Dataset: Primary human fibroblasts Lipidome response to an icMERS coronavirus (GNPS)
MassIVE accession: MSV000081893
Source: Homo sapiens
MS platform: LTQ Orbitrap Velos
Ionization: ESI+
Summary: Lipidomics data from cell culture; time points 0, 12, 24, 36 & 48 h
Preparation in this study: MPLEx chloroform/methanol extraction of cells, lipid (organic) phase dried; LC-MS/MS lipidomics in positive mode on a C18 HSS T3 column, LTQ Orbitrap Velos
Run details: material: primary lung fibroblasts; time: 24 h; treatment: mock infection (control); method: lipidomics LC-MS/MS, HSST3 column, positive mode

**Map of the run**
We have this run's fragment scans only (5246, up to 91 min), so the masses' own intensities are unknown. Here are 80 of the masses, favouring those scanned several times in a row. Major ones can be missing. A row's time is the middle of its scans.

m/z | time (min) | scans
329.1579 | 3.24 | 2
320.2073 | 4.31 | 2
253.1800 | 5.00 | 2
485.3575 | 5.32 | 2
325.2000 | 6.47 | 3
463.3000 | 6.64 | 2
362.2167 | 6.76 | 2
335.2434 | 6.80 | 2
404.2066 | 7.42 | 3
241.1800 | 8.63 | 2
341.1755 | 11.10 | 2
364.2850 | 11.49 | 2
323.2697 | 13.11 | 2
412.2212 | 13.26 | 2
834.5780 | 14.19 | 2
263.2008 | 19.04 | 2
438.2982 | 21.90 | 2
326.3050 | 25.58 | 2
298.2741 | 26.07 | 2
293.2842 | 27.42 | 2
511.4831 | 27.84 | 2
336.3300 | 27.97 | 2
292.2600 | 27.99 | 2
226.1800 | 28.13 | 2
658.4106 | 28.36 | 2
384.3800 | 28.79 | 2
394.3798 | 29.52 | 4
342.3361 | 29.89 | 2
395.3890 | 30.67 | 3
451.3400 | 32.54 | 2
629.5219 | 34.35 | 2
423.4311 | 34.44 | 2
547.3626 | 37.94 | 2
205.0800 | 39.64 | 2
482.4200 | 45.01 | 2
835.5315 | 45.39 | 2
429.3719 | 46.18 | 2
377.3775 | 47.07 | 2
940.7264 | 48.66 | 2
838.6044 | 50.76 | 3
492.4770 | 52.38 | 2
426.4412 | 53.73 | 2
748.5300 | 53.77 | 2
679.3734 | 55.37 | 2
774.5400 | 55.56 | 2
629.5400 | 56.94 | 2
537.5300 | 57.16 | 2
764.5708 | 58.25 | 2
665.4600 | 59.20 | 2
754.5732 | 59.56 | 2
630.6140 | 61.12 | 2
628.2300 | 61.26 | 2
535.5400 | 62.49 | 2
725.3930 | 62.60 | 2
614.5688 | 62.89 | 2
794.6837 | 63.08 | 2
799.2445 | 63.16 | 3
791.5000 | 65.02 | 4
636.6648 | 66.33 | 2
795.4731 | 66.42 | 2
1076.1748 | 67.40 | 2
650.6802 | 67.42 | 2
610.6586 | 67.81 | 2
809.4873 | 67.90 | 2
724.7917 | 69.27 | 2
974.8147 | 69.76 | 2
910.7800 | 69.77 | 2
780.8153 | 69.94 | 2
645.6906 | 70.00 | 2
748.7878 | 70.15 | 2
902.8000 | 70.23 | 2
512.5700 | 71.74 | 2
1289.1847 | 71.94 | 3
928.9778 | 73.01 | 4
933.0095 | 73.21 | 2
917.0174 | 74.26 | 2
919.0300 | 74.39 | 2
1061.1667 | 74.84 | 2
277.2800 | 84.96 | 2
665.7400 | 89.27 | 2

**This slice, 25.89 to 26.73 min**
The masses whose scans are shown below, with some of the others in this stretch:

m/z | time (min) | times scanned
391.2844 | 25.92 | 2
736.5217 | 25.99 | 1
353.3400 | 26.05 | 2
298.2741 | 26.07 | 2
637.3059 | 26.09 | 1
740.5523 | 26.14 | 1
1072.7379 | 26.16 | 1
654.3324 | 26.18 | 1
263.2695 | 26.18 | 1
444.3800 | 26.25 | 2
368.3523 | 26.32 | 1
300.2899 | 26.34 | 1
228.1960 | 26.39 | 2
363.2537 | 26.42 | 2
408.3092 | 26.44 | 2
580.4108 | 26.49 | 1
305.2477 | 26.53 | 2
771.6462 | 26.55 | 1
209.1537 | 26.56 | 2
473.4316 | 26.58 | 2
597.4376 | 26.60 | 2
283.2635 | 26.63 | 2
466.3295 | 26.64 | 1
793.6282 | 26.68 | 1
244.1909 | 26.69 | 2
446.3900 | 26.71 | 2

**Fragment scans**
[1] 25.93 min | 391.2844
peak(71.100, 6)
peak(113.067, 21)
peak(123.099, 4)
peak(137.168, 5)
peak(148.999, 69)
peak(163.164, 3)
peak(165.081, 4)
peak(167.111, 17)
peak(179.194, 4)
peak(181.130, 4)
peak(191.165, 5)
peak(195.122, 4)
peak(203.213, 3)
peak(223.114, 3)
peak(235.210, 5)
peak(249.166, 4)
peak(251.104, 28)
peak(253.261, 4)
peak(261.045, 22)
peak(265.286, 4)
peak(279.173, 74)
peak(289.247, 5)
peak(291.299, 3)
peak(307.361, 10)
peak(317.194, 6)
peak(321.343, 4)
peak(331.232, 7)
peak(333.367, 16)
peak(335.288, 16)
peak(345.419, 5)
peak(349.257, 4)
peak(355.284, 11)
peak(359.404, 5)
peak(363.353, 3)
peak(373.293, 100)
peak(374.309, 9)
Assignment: Ion formula probably C24H39O4+. This scan alone may not settle the call. Some main peaks are unassigned, so the spectrum may be mixed.

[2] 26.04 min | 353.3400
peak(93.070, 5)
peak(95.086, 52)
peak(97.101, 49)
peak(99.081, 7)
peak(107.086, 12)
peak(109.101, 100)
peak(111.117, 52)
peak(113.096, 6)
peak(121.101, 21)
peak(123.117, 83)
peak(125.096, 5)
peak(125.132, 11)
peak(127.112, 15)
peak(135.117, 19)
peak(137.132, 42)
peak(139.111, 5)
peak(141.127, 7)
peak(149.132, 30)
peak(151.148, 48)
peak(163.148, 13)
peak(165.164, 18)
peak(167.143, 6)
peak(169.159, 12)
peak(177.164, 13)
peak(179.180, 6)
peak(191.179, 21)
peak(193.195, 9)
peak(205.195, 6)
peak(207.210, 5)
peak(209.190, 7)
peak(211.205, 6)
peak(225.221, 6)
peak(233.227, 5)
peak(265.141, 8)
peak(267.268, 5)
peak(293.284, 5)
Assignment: C23H45O2+; most likely C23H44O2 as [M+H]+. No structure assigned. This scan alone may not settle the call.
Peak formulas, by exact mass:
  93.070 C7H9+
  95.086 C7H11+
  97.101 C7H13+
  99.081 C6H11O+
  107.086 C8H11+
  109.101 C8H13+
  111.117 C8H15+
  113.096 C7H13O+
  121.101 C9H13+
  123.117 C9H15+
  125.096 C8H13O+
  125.132 C9H17+
  127.112 C8H15O+
  135.117 C10H15+
  137.132 C10H17+
  139.111 C9H15O+
  141.127 C9H17O+
  149.132 C11H17+
  151.148 C11H19+
  163.148 C12H19+
  165.164 C12H21+
  167.143 C11H19O+
  169.159 C11H21O+
  177.164 C13H21+
  179.180 C13H23+
  191.179 C14H23+
  193.195 C14H25+
  207.210 C15H27+
  209.190 C14H25O+
  211.205 C14H27O+
  225.221 C15H29O+
  267.268 C18H35O+ (loss of C5H10O)
  293.284 C20H37O+ (loss of C3H8O)

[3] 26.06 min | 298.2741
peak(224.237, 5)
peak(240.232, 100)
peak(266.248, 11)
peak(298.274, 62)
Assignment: C18H36NO2+; most likely C18H35NO2 as [M+H]+. No structure assigned.
Peak formulas, by exact mass:
  224.237 C15H30N+ (loss of C3H6O2)
  240.232 C15H30NO+ (loss of C3H6O)
  266.248 C17H32NO+ (loss of CH4O)
  298.274 C18H36NO2+ (precursor)

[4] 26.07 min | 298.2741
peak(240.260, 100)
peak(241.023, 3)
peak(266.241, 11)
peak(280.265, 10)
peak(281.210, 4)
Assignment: Ion formula probably C18H36NO2+. Some main peaks are unassigned, so the spectrum may be mixed.

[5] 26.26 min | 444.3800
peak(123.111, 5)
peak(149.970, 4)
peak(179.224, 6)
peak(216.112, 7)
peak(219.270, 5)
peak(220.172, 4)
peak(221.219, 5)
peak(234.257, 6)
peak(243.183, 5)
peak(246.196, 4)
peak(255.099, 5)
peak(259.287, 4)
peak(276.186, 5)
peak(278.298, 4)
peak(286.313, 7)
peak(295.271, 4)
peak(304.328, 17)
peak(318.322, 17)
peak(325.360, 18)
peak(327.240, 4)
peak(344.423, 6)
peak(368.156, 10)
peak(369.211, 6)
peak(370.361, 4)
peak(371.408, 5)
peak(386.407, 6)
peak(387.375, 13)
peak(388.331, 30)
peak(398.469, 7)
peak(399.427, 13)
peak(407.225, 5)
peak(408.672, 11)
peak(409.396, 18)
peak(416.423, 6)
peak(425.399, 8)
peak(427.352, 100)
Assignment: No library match. Candidate ion formulas, none certain: C24H50N3O4+, score 0.56. The first would be C24H49N3O4 as [M+H]+. Assuming C24H50N3O4+: fragments: 427.352 C24H47N2O4+, 325.360 C21H45N2+, 286.313 C18H40NO+. Mass differences fit NH3 to 427.352.

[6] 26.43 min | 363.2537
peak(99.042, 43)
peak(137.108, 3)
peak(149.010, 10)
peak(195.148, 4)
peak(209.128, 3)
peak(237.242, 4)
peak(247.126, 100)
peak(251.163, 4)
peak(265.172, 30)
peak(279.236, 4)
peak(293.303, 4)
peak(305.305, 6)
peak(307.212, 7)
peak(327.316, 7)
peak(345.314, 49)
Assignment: The ion is C22H35O4+. This scan alone may not settle the call. Some main peaks are unassigned, so the spectrum may be mixed.

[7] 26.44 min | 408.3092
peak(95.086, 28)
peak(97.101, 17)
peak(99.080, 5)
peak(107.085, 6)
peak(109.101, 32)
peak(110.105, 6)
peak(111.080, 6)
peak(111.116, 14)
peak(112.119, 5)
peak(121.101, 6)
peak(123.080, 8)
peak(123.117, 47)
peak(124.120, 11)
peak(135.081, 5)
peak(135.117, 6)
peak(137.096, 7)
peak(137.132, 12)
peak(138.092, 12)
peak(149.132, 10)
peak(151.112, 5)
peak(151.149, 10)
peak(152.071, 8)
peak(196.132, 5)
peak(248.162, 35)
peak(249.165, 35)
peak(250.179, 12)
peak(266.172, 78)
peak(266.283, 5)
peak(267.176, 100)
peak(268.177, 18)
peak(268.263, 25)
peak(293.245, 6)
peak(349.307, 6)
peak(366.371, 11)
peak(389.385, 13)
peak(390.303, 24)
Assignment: Ion formula probably C24H42NO4+. This scan alone may not settle the call.

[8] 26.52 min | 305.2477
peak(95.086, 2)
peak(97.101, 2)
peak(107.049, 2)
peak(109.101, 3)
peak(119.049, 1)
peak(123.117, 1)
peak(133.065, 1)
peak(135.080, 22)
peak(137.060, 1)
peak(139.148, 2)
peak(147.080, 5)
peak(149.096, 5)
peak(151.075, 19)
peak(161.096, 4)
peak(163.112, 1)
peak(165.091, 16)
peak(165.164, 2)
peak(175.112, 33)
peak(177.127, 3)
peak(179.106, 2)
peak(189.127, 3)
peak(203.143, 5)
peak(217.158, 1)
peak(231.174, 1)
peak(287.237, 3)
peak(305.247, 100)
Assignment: C20H33O2+; most likely C20H32O2 as [M+H]+. No structure assigned.
Peak formulas, by exact mass:
  95.086 C7H11+
  97.101 C7H13+
  107.049 C7H7O+
  109.101 C8H13+
  119.049 C8H7O+
  133.065 C9H9O+
  135.080 C9H11O+
  139.148 C10H19+
  147.080 C10H11O+
  149.096 C10H13O+
  151.075 C9H11O2+
  161.096 C11H13O+
  163.112 C11H15O+
  165.091 C10H13O2+
  165.164 C12H21+
  175.112 C12H15O+
  177.127 C12H17O+
  179.106 C11H15O2+
  189.127 C13H17O+
  203.143 C14H19O+
  217.158 C15H21O+ (loss of C5H12O)
  287.237 C20H31O+ (loss of H2O)
  305.247 C20H33O2+ (precursor)

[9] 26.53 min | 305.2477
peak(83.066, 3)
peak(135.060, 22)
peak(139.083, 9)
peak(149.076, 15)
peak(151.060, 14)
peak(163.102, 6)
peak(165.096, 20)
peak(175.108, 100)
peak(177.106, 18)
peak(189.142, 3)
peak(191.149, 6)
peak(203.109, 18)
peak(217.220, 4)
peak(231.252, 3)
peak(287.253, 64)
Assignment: The ion is C20H33O2+. This scan alone may not settle the call. Some main peaks are unassigned, so the spectrum may be mixed.

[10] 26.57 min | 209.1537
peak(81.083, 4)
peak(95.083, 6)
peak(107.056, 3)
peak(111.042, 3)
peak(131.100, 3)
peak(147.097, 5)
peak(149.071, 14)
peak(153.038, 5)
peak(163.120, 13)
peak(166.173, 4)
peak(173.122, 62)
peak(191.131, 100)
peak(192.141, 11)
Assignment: The ion is C13H21O2+. This scan alone may not settle the call. Some main peaks are unassigned, so the spectrum may be mixed.

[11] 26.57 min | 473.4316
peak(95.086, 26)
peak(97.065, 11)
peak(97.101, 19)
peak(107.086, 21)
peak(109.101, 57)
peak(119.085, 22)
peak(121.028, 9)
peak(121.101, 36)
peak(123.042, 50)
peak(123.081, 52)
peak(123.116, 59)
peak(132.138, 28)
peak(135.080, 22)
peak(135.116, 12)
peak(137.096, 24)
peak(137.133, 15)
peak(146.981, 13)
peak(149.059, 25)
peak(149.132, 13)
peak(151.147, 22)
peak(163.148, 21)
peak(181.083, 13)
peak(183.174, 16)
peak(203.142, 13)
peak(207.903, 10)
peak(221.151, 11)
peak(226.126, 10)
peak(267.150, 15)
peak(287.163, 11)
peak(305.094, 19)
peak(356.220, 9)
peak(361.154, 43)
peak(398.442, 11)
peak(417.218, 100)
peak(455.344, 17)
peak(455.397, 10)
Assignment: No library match. Formula: undetermined. Low-mass fragments fit 163.148 C12H19+, 137.133 C10H17+, 132.138 C7H18NO+, 121.101 C9H13+, 119.085 C9H11+, 109.101 C8H13+, 107.086 C8H11+, 97.101 C7H13+, 95.086 C7H11+.

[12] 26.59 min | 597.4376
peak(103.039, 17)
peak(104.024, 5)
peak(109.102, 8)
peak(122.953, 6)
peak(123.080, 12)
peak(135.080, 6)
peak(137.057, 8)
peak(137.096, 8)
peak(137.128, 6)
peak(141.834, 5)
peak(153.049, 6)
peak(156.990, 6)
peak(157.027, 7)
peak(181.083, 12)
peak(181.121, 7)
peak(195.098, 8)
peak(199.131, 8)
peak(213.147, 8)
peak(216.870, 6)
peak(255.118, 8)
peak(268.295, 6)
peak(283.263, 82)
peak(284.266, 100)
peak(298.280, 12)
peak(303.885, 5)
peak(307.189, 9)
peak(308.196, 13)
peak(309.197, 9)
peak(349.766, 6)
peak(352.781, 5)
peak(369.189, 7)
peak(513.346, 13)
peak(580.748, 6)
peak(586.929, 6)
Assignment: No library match. Formula: undetermined. Low-mass fragments fit 109.102 C8H13+, 103.039 C4H7O3+.

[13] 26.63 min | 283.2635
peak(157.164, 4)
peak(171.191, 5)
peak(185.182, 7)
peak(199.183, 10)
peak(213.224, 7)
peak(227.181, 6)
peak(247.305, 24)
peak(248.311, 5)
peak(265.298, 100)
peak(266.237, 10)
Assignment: The ion is C18H35O2+. This scan alone may not settle the call. Some main peaks are unassigned, so the spectrum may be mixed.

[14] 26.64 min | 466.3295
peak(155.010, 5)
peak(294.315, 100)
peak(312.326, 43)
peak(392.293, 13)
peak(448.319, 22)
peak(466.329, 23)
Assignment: C23H49NO6P+; most likely C23H48NO6P as [M+H]+. No structure assigned. Class: Glycerophospholipids.
Peak formulas, by exact mass:
  155.010 C3H8O5P+
  294.315 C20H40N+
  312.326 C20H42NO+
  392.293 C20H43NO4P+ (loss of C3H6O2)
  448.319 C23H47NO5P+ (loss of H2O)
  466.329 C23H49NO6P+ (precursor)

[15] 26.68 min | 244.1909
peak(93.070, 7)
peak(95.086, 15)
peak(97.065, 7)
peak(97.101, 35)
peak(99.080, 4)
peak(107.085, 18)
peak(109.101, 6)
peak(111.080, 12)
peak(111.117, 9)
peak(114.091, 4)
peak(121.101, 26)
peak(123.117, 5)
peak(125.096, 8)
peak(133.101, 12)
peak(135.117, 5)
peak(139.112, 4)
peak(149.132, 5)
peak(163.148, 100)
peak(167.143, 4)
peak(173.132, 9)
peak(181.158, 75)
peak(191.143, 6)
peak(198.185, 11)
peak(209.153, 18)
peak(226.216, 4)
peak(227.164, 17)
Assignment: The ion is C13H26NO3+.
Peak formulas, by exact mass:
  93.070 C7H9+
  95.086 C7H11+
  97.065 C6H9O+
  97.101 C7H13+
  107.085 C8H11+
  109.101 C8H13+
  111.080 C7H11O+
  111.117 C8H15+
  121.101 C9H13+
  123.117 C9H15+
  125.096 C8H13O+
  133.101 C10H13+
  135.117 C10H15+
  139.112 C9H15O+
  149.132 C11H17+
  163.148 C12H19+
  167.143 C11H19O+ (loss of C2H7NO2)
  173.132 C13H17+
  181.158 C12H21O+ (loss of CH5NO2)
  191.143 C13H19O+ (loss of 2 H2O + NH3)
  198.185 C12H24NO+ (loss of CH2O2)
  209.153 C13H21O2+ (loss of H2O + NH3)
  227.164 C13H23O3+ (loss of NH3)

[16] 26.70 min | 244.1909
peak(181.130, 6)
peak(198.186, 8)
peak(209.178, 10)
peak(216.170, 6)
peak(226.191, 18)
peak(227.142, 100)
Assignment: Ion formula probably C13H26NO3+. This ion alone may not settle the call. Some main peaks are unassigned, so the spectrum may be mixed.

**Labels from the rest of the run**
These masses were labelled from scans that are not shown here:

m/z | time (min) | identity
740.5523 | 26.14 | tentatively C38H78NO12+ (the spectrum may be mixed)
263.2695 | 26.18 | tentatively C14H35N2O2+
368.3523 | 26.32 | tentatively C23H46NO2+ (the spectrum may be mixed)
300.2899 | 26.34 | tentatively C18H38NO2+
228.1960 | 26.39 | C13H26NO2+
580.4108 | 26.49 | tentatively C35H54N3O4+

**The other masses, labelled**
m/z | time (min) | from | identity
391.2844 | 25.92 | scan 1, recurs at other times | tentatively C24H39O4+ (the spectrum may be mixed) (perhaps background, or a peak's tail)
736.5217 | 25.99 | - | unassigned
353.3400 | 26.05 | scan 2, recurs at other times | probably C23H44O2 [M+H]+ (perhaps background, or a peak's tail)
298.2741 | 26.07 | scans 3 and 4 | probably C18H35NO2 [M+H]+
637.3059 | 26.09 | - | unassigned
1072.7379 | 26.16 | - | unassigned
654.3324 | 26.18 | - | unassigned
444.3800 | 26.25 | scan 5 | unassigned
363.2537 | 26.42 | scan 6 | probably C22H35O4+ (the spectrum may be mixed)
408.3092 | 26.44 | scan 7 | tentatively C24H42NO4+
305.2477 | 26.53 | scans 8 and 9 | probably C20H32O2 [M+H]+
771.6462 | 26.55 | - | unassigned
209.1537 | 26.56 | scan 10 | probably C13H21O2+ (the spectrum may be mixed)
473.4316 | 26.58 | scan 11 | unassigned
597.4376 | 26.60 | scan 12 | unassigned
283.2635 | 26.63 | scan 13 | probably C18H35O2+ (the spectrum may be mixed)
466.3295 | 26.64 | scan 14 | probably C23H48NO6P [M+H]+
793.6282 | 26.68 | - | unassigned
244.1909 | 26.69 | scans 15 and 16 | C13H26NO3+
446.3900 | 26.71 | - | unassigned